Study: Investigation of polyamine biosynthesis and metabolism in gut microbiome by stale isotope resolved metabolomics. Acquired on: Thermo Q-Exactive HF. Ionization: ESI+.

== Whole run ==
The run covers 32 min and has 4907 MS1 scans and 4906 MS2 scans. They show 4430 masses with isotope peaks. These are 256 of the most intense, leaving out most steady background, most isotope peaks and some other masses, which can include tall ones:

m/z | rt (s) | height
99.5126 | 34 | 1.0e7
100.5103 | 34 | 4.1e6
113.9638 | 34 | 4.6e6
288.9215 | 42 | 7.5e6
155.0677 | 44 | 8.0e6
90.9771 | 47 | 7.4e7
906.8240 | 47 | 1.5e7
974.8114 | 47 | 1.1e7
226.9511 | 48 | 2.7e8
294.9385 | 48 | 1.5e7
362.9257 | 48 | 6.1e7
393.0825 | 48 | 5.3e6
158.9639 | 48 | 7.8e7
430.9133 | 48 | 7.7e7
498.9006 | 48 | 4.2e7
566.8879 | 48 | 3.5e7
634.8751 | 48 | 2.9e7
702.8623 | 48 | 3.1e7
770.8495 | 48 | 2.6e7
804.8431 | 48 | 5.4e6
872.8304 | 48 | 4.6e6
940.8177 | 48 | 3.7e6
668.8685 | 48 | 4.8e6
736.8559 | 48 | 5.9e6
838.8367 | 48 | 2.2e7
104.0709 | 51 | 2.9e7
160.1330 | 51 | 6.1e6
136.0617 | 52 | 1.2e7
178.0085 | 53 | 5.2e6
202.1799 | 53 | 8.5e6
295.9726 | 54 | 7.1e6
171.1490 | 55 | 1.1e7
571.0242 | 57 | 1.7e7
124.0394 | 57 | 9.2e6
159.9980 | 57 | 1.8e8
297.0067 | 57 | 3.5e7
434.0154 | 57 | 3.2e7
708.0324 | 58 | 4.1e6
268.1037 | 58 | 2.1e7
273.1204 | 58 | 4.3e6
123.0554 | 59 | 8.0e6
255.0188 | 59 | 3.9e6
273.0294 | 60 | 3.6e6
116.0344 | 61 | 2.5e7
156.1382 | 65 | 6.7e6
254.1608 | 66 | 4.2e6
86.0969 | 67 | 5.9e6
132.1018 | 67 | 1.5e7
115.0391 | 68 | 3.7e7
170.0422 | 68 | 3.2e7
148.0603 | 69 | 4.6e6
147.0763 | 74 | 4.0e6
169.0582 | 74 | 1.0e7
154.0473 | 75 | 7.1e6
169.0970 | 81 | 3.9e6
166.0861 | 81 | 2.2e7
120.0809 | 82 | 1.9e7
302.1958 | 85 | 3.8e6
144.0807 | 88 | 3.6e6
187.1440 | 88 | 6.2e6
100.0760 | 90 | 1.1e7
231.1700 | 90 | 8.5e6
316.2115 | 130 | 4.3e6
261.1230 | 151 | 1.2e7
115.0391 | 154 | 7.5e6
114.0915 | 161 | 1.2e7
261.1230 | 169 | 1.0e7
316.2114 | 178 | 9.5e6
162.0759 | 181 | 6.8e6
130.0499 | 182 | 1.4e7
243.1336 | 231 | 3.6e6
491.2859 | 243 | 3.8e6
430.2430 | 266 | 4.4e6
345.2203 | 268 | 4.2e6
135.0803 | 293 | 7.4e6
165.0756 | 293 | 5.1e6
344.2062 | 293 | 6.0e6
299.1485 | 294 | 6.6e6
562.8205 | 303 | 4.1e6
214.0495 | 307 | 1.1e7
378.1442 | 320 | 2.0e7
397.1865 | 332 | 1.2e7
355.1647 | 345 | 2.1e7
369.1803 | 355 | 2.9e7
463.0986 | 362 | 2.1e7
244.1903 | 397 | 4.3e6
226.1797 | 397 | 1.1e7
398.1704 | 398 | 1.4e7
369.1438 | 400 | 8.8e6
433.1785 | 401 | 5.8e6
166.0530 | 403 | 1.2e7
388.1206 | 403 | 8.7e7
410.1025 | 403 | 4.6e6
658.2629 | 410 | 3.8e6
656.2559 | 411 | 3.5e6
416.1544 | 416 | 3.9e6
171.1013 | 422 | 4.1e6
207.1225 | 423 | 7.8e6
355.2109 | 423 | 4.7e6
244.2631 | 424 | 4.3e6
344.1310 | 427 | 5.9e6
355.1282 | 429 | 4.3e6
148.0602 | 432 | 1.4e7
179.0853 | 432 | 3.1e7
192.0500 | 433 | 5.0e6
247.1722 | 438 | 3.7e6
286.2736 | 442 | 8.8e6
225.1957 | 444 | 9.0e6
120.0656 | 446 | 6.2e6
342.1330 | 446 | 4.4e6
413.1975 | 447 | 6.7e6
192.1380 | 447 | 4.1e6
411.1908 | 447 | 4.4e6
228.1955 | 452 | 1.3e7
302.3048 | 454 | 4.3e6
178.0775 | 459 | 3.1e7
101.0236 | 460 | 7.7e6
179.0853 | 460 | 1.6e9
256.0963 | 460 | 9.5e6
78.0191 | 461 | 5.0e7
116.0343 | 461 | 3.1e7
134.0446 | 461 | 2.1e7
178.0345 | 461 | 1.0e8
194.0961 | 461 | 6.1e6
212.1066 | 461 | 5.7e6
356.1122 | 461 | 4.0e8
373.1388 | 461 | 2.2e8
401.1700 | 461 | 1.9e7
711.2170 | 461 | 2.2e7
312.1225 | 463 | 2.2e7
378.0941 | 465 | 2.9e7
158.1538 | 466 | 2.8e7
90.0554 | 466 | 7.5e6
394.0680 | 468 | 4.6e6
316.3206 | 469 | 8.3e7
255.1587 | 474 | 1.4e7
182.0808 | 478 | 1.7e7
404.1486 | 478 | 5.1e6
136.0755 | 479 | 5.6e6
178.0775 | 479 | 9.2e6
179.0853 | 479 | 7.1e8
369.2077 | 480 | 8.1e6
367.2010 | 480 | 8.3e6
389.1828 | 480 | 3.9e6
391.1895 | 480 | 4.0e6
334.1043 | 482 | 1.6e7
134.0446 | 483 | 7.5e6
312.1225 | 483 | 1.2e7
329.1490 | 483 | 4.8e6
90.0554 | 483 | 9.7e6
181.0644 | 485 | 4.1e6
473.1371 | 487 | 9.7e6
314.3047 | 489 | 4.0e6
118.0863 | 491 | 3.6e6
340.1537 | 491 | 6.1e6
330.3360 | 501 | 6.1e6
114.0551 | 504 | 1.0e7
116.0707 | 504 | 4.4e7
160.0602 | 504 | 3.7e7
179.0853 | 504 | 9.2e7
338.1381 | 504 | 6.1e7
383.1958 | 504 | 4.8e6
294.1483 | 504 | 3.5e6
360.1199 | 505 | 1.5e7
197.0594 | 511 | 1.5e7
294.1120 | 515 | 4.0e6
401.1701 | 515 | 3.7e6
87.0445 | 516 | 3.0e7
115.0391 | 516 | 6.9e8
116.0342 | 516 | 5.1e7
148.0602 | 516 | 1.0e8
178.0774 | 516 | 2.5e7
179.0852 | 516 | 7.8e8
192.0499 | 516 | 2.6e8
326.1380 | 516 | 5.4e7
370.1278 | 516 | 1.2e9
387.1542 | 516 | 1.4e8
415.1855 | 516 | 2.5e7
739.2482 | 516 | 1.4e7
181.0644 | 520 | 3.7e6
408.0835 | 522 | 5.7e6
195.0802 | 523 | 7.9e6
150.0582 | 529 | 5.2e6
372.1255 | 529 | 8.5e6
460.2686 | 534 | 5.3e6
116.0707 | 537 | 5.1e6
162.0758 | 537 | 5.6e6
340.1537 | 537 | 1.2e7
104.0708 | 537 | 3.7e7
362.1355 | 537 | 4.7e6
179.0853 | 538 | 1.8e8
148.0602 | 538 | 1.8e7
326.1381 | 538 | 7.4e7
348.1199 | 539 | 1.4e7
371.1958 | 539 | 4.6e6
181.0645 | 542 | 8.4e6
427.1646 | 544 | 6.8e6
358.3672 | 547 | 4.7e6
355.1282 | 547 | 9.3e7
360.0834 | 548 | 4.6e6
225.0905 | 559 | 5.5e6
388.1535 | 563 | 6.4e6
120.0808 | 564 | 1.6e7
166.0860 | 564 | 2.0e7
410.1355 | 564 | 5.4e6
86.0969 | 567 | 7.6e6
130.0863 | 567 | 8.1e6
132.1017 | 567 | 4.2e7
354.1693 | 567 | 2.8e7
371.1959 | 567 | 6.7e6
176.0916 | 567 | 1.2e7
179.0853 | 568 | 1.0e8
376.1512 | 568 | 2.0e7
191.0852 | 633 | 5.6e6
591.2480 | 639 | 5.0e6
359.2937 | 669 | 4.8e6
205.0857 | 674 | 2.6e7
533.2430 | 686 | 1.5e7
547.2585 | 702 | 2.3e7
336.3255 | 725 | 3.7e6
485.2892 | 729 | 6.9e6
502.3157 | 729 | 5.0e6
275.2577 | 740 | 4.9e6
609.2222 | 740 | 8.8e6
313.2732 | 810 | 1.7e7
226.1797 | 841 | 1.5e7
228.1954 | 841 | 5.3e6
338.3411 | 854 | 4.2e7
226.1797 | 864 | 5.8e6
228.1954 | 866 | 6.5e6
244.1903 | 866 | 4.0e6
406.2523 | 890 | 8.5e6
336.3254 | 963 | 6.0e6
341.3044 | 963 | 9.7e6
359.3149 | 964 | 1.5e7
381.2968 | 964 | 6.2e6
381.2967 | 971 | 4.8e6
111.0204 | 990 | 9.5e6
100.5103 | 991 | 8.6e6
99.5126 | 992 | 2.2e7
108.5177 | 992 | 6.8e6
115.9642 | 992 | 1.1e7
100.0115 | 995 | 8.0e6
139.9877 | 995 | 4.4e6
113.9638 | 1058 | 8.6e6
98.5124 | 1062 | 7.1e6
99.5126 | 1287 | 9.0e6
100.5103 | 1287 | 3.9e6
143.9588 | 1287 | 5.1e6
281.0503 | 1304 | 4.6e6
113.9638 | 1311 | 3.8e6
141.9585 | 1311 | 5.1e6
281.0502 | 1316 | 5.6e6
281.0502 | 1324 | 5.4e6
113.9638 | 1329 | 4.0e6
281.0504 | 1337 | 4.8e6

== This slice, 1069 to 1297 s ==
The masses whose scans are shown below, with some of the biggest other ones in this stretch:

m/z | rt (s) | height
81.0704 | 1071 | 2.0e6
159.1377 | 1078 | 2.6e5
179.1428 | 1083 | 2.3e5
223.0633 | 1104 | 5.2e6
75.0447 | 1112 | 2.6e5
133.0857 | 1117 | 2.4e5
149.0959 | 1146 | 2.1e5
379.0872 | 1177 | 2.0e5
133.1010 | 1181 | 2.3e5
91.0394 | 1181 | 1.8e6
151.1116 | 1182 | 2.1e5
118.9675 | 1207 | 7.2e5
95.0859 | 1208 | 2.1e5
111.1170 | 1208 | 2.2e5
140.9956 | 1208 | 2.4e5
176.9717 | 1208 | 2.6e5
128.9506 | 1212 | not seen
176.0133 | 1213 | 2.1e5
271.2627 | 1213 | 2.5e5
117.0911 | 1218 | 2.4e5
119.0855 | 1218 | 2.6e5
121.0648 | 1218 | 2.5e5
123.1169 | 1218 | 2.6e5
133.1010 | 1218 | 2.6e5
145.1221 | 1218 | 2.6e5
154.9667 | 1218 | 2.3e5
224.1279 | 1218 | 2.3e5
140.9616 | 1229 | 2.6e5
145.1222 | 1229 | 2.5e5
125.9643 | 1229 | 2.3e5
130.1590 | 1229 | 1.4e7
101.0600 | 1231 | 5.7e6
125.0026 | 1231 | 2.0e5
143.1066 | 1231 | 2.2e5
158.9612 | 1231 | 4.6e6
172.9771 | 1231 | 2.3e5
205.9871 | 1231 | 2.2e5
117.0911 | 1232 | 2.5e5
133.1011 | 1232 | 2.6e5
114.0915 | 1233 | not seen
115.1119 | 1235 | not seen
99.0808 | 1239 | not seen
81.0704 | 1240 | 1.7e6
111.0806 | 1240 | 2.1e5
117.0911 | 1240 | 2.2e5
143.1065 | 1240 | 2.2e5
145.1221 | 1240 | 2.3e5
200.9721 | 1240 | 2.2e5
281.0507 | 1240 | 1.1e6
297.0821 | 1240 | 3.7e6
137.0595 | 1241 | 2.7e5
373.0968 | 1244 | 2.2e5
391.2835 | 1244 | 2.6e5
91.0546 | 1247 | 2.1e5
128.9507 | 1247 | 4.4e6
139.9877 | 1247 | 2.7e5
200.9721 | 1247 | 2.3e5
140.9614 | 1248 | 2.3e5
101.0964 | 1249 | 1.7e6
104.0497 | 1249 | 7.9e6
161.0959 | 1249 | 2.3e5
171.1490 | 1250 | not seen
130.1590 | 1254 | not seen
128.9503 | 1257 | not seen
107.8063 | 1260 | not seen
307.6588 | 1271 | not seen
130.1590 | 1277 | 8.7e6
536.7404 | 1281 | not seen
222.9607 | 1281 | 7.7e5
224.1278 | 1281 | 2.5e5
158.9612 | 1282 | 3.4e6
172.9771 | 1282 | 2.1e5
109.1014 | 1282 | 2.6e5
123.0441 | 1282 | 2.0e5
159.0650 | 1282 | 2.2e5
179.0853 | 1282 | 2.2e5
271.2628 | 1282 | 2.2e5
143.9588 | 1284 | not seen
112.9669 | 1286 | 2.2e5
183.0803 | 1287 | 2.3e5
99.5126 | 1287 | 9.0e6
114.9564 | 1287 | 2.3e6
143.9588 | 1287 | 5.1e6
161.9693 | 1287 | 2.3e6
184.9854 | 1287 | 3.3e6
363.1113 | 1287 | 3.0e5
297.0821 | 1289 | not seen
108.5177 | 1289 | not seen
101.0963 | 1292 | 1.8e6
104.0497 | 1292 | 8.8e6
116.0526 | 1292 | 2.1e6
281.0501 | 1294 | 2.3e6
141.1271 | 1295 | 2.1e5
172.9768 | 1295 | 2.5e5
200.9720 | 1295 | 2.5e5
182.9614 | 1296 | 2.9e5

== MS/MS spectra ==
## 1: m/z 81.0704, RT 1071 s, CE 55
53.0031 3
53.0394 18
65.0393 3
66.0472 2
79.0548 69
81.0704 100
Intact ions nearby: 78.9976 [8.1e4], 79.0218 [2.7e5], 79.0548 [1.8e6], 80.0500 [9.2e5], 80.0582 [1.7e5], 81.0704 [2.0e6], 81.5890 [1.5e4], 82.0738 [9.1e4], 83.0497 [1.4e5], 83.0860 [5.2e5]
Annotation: Neutral losses: C2H4 to 53.0394. By mass alone: 79.0548 C6H7+. No formula scored well. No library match.

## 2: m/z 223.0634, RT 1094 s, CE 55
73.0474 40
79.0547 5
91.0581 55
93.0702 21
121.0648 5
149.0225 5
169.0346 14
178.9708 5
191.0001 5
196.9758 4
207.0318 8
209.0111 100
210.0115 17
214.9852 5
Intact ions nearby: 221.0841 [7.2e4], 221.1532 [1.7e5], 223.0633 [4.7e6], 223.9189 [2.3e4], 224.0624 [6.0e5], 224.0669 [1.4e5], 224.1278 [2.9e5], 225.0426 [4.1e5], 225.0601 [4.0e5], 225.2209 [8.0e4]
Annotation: By mass alone: 121.0648 C8H9O+, 93.0702 C7H9+. No formula scored well. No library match.

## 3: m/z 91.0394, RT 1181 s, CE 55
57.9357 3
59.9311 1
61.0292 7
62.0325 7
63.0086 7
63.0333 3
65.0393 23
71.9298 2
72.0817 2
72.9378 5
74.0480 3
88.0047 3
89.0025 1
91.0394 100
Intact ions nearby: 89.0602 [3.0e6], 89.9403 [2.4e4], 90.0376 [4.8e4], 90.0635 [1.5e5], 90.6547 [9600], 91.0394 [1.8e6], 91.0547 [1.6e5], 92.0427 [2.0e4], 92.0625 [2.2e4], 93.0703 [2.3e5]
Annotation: Neutral losses: C2H4 to 63.0086, CH2O to 61.0292. No formula scored well. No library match.

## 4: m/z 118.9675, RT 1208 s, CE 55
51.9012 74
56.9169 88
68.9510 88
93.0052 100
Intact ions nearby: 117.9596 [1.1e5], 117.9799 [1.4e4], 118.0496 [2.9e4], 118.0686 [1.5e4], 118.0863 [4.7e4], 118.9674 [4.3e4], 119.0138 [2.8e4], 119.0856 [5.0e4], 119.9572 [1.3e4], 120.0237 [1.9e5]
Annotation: Likely inorganic or metal-containing ion. Estimated probability 0.65. The spectrum may be mixed.

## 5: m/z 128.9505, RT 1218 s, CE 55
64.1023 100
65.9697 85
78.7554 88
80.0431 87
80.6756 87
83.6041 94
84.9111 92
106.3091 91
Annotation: Probably not a sample metabolite as such: iron adduct ion, FeC2H3NO2+. This scan alone may not settle the call. Estimated probability 0.90.

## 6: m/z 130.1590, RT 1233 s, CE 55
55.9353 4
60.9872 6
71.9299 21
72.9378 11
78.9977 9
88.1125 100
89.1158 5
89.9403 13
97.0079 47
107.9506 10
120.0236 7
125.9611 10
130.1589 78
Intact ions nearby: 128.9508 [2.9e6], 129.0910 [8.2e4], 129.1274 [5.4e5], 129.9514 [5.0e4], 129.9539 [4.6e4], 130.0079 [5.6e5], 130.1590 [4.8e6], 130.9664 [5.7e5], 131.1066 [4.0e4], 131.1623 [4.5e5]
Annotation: The ion is C8H20N+.

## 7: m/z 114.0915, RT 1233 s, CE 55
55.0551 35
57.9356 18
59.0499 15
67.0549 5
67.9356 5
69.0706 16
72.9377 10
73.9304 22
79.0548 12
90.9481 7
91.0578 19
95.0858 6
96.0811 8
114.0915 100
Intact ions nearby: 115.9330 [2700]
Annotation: Likely formula C6H11NO ([M+H]+, ion C6H12NO+).

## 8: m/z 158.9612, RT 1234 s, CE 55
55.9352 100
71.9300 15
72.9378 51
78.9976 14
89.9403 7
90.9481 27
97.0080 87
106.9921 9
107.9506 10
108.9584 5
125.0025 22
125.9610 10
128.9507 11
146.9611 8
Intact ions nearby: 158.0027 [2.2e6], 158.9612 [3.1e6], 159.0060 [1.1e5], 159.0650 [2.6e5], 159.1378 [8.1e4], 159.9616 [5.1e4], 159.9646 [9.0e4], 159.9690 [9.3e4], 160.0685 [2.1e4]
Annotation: Likely inorganic or metal-containing ion. Estimated probability 0.80.

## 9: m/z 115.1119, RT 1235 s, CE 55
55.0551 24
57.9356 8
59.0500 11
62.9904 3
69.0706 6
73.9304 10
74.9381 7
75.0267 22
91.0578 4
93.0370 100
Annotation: Likely formula C7H14O ([M+H]+, ion C7H15O+). Some main peaks are unassigned, so the spectrum may be mixed.

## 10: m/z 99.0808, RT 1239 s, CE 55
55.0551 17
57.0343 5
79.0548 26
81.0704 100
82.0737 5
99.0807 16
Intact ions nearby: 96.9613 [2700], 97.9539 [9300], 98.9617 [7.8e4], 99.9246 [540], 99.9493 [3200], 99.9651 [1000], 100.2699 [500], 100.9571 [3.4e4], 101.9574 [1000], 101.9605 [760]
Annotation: Neutral losses: H2O to 81.0704. By mass alone: 81.0704 C6H9+. No formula scored well. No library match.

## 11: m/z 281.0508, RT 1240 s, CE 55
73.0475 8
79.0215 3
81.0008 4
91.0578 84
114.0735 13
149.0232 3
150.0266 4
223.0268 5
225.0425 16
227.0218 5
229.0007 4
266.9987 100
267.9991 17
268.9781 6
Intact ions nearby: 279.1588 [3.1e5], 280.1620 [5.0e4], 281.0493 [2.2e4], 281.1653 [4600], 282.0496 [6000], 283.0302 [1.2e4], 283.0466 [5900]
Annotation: Likely siloxane background ion. Estimated probability 0.95.

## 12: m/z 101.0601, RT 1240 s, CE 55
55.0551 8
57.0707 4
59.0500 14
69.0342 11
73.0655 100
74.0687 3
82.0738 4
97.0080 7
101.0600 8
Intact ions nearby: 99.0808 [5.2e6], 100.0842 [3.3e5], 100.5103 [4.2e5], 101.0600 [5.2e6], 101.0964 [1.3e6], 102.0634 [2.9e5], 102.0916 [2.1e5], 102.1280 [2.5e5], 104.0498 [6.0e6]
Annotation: Best ion formula, uncertain: C5H9O2+. Estimated probability 0.70.
Assigned peaks: 55.0551 = C4H7+ (CH2O2 lost) | 59.0500 = C3H7O+ (C2H2O lost) | 69.0342 = C4H5O+ (CH4O lost) | 73.0655 = C4H9O+ (CO lost) | 101.0600 = C5H9O2+ (precursor)
Ranked candidates for C5H8O2 [M+H]+: Acetylacetone, CC(=O)CC(C)=O: 28% | other: 72%

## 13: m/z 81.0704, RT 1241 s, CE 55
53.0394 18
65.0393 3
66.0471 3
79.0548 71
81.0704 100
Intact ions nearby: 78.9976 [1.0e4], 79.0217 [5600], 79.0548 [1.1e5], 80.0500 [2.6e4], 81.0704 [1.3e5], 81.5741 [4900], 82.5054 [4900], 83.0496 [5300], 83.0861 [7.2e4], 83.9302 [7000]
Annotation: Neutral losses: C2H4 to 53.0394. By mass alone: 79.0548 C6H7+. No formula scored well. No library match.

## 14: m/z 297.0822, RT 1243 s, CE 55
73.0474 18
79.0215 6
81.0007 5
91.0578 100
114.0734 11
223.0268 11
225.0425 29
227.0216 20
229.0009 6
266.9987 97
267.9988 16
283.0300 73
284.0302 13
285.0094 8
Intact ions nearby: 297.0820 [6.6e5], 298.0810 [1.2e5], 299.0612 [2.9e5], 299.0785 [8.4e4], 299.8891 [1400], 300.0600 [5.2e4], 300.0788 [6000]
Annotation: Likely siloxane background ion. Estimated probability 0.95.

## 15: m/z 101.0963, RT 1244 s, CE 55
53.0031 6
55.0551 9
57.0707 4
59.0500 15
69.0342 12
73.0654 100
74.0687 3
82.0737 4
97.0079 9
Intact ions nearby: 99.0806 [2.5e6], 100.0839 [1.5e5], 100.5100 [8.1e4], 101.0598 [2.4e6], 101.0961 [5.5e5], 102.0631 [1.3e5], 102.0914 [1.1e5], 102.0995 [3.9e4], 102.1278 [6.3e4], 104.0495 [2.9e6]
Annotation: Best ion formula, uncertain: C6H13O+. Estimated probability 0.58. The spectrum may be mixed.
Assigned peaks: 55.0551 = C4H7+ (C2H6O lost) | 57.0707 = C4H9+ (C2H4O lost) | 59.0500 = C3H7O+ (C3H6 lost) | 73.0654 = C4H9O+ (C2H4 lost)
Ranked candidates for C6H12O [M+H]+: 2-ethyl-2-methylcyclopropan-1-ol, CCC1(C)CC1O: 9% | 2-Methylpentanal, CCCC(C)C=O: 8% | 2-Hexanone, CCCCC(C)=O: 7% | 1-ethoxy-2-methylcyclopropane, CCOC1CC1C: 5% | other: 71%

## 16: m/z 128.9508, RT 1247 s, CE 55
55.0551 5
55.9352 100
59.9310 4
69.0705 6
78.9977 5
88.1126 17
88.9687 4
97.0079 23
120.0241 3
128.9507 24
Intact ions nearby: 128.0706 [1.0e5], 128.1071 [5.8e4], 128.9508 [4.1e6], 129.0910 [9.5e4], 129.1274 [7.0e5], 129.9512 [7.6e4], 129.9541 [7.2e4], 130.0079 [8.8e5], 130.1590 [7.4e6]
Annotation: Probably not a sample metabolite as such: iron adduct ion, FeC2H3NO2+. Estimated probability 0.97.

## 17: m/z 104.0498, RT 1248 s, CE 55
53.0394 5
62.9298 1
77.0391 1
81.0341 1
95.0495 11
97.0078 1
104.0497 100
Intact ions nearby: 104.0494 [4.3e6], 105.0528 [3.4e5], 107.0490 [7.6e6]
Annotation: The ion is C7H6N+.

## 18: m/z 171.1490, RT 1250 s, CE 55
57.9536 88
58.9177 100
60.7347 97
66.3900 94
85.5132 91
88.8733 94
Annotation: The ion is C9H19N2O+. This scan alone may not settle the call. Some main peaks are unassigned, so the spectrum may be mixed.

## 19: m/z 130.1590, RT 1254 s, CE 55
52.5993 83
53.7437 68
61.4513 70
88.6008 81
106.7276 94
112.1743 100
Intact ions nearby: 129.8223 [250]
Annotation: The ion is C8H20N+. This scan alone may not settle the call. Some main peaks are unassigned, so the spectrum may be mixed.

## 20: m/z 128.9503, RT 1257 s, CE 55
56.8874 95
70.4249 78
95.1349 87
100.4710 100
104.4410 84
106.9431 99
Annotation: Probably not a sample metabolite as such: iron adduct ion, FeC2H3NO2+. This scan alone may not settle the call. Estimated probability 0.83.

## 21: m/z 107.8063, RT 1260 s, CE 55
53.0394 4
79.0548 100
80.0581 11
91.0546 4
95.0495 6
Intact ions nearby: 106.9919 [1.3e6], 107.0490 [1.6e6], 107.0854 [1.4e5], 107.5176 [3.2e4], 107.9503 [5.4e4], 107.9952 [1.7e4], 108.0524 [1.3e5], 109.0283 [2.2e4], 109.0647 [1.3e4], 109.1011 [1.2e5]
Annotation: No formula scored well. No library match.

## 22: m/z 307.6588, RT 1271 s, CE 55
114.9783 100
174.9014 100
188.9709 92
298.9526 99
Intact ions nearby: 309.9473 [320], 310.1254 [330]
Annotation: Likely inorganic or metal-containing ion. Estimated probability 0.65.

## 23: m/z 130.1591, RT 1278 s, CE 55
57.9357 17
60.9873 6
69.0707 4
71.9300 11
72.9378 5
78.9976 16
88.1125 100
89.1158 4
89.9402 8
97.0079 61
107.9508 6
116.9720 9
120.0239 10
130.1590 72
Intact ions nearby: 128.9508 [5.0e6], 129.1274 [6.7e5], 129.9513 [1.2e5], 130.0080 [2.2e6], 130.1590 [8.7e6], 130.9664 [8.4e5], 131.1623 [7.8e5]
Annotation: The ion is C8H20N+.

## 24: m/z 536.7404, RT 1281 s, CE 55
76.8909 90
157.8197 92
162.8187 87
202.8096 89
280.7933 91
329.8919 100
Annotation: Likely inorganic or metal-containing ion. Estimated probability 0.65.

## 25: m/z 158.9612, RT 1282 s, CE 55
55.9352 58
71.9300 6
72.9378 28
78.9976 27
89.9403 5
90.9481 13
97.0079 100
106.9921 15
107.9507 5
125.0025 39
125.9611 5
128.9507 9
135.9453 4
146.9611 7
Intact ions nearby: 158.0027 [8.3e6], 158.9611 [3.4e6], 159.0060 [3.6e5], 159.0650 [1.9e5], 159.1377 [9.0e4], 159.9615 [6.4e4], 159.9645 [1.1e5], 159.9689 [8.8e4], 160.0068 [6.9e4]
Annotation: Likely inorganic or metal-containing ion. Estimated probability 0.80.

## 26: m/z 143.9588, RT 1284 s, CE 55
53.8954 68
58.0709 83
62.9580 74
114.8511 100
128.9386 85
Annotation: Likely inorganic or metal-containing ion. Estimated probability 0.65.

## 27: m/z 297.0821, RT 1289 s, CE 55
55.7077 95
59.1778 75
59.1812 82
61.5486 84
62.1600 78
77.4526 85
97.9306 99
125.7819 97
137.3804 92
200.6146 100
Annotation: Likely siloxane background ion. This scan alone may not settle the call. Estimated probability 0.93.

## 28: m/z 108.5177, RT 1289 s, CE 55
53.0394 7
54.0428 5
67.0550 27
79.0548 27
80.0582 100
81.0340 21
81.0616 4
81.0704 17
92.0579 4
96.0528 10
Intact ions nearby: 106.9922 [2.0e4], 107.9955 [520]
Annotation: No formula scored well. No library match.

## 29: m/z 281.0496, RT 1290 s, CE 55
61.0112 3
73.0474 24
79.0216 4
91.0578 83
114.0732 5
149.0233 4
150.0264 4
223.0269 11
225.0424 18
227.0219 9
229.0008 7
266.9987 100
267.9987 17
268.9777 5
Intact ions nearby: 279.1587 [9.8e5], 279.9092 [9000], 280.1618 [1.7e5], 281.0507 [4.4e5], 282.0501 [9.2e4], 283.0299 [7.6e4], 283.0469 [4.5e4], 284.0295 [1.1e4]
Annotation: Likely siloxane background ion. Estimated probability 0.95.

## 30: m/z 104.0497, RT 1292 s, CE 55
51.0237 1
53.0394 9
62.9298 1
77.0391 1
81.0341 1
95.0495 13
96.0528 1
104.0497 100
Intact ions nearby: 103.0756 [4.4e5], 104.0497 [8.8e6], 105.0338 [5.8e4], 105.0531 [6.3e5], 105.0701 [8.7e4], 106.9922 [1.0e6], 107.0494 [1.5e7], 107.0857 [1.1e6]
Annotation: The ion is C7H6N+.

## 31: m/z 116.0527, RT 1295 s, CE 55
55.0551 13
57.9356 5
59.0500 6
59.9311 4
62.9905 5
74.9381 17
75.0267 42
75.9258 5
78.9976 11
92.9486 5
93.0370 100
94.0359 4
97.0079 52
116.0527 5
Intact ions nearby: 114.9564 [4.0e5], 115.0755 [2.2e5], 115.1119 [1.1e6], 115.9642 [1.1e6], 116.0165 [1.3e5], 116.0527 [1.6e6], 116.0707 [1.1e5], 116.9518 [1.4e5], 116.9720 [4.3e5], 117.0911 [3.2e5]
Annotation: Best ion formula, uncertain: C5H10NS+. Some main peaks are unassigned, so the spectrum may be mixed. The spectrum may be mixed.

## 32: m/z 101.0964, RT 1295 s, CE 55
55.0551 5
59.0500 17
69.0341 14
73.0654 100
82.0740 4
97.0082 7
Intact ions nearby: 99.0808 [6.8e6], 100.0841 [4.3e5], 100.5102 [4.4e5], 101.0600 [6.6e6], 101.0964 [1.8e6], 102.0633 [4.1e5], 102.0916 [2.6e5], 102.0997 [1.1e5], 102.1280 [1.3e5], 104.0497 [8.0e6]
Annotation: Best ion formula, uncertain: C6H13O+. Estimated probability 0.90. The spectrum may be mixed.
Assigned peaks: 55.0551 = C4H7+ (C2H6O lost) | 59.0500 = C3H7O+ (C3H6 lost) | 73.0654 = C4H9O+ (C2H4 lost)
Ranked candidates for C6H12O [M+H]+: 2-Methylpentanal, CCCC(C)C=O: 18% | 2-Hexanone, CCCCC(C)=O: 10% | 2-ethyl-2-methylcyclopropan-1-ol, CCC1(C)CC1O: 5% | 1-ethoxy-2-methylcyclopropane, CCOC1CC1C: 3% | other: 64%

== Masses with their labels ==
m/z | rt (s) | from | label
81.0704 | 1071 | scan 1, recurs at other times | unknown (perhaps background, or a peak's tail)
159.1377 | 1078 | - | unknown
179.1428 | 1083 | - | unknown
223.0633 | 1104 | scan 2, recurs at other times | unknown (perhaps background, or a peak's tail)
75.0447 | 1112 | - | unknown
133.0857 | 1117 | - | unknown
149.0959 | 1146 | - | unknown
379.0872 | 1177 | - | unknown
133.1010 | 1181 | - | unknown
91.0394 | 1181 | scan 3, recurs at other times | unknown (perhaps background, or a peak's tail)
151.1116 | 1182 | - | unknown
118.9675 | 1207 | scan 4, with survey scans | probably an isotope peak of 116.9721
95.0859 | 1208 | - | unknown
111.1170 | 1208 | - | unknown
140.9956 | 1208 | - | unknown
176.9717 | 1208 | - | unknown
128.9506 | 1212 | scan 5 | probably an iron adduct ion (not in the survey scan, so doubtful)
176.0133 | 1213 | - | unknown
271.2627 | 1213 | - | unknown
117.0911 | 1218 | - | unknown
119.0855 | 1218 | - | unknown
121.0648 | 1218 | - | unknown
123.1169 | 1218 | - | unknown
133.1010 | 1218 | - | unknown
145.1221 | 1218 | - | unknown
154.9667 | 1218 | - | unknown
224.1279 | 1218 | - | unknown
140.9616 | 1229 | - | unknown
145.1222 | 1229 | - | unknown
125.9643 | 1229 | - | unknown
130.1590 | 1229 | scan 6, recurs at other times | probably C8H20N+ (perhaps background, or a peak's tail)
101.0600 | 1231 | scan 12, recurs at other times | tentatively C5H9O2+ (perhaps background, or a peak's tail)
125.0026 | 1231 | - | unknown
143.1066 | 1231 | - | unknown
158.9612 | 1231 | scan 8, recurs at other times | probably an inorganic or metal-containing ion (perhaps background, or a peak's tail)
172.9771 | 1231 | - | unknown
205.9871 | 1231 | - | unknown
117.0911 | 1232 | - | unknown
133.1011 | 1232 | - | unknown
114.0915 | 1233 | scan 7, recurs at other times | probably C6H11NO [M+H]+ (not in the survey scan, so doubtful) (perhaps background, or a peak's tail)
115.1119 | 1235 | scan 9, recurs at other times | probably C7H14O [M+H]+ (the spectrum may be mixed) (not in the survey scan, so doubtful) (perhaps background, or a peak's tail)
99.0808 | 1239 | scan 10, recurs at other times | unknown (perhaps background, or a peak's tail)
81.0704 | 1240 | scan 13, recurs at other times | unknown (perhaps background, or a peak's tail)
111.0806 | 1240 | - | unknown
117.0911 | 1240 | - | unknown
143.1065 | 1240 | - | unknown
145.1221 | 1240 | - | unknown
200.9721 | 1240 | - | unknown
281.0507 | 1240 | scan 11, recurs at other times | probably a siloxane background ion (perhaps background, or a peak's tail)
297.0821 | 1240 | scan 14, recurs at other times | probably a siloxane background ion (perhaps background, or a peak's tail)
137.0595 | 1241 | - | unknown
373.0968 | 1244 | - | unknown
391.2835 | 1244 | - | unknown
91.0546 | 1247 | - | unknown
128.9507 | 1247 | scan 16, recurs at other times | probably an iron adduct ion (perhaps background, or a peak's tail)
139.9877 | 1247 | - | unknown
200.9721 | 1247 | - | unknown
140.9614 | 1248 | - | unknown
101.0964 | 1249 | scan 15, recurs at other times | tentatively C6H13O+ (the spectrum may be mixed) (perhaps background, or a peak's tail)
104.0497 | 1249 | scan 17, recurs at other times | probably C7H6N+ (perhaps background, or a peak's tail)
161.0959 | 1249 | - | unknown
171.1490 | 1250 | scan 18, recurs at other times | probably C9H19N2O+ (the spectrum may be mixed) (not in the survey scan, so doubtful) (perhaps background, or a peak's tail)
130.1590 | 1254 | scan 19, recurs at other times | probably C8H20N+ (the spectrum may be mixed) (not in the survey scan, so doubtful) (perhaps background, or a peak's tail)
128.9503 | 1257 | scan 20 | probably an iron adduct ion (not in the survey scan, so doubtful)
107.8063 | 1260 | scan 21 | unknown
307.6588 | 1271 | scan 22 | probably an inorganic or metal-containing ion (not in the survey scan, so doubtful)
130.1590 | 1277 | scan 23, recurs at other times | probably C8H20N+ (perhaps background, or a peak's tail)
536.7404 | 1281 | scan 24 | probably an inorganic or metal-containing ion (not in the survey scan, so doubtful)
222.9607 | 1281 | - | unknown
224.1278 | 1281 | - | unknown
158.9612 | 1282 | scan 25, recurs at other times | probably an inorganic or metal-containing ion (perhaps background, or a peak's tail)
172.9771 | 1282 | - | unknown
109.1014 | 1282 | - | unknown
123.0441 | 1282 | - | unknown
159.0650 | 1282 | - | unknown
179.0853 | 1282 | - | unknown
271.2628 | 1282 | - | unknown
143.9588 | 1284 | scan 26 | probably an inorganic or metal-containing ion (not in the survey scan, so doubtful)
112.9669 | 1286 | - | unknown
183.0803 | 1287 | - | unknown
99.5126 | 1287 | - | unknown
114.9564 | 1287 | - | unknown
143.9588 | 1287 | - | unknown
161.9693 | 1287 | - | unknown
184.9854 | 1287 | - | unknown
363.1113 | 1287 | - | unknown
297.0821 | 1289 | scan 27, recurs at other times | probably a siloxane background ion (not in the survey scan, so doubtful) (perhaps background, or a peak's tail)
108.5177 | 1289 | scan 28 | unknown
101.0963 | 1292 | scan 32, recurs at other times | tentatively C6H13O+ (the spectrum may be mixed) (perhaps background, or a peak's tail)
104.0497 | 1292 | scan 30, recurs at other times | probably C7H6N+ (perhaps background, or a peak's tail)
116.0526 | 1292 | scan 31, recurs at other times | tentatively C5H10NS+ (the spectrum may be mixed) (perhaps background, or a peak's tail)
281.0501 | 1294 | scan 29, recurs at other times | probably a siloxane background ion (perhaps background, or a peak's tail)
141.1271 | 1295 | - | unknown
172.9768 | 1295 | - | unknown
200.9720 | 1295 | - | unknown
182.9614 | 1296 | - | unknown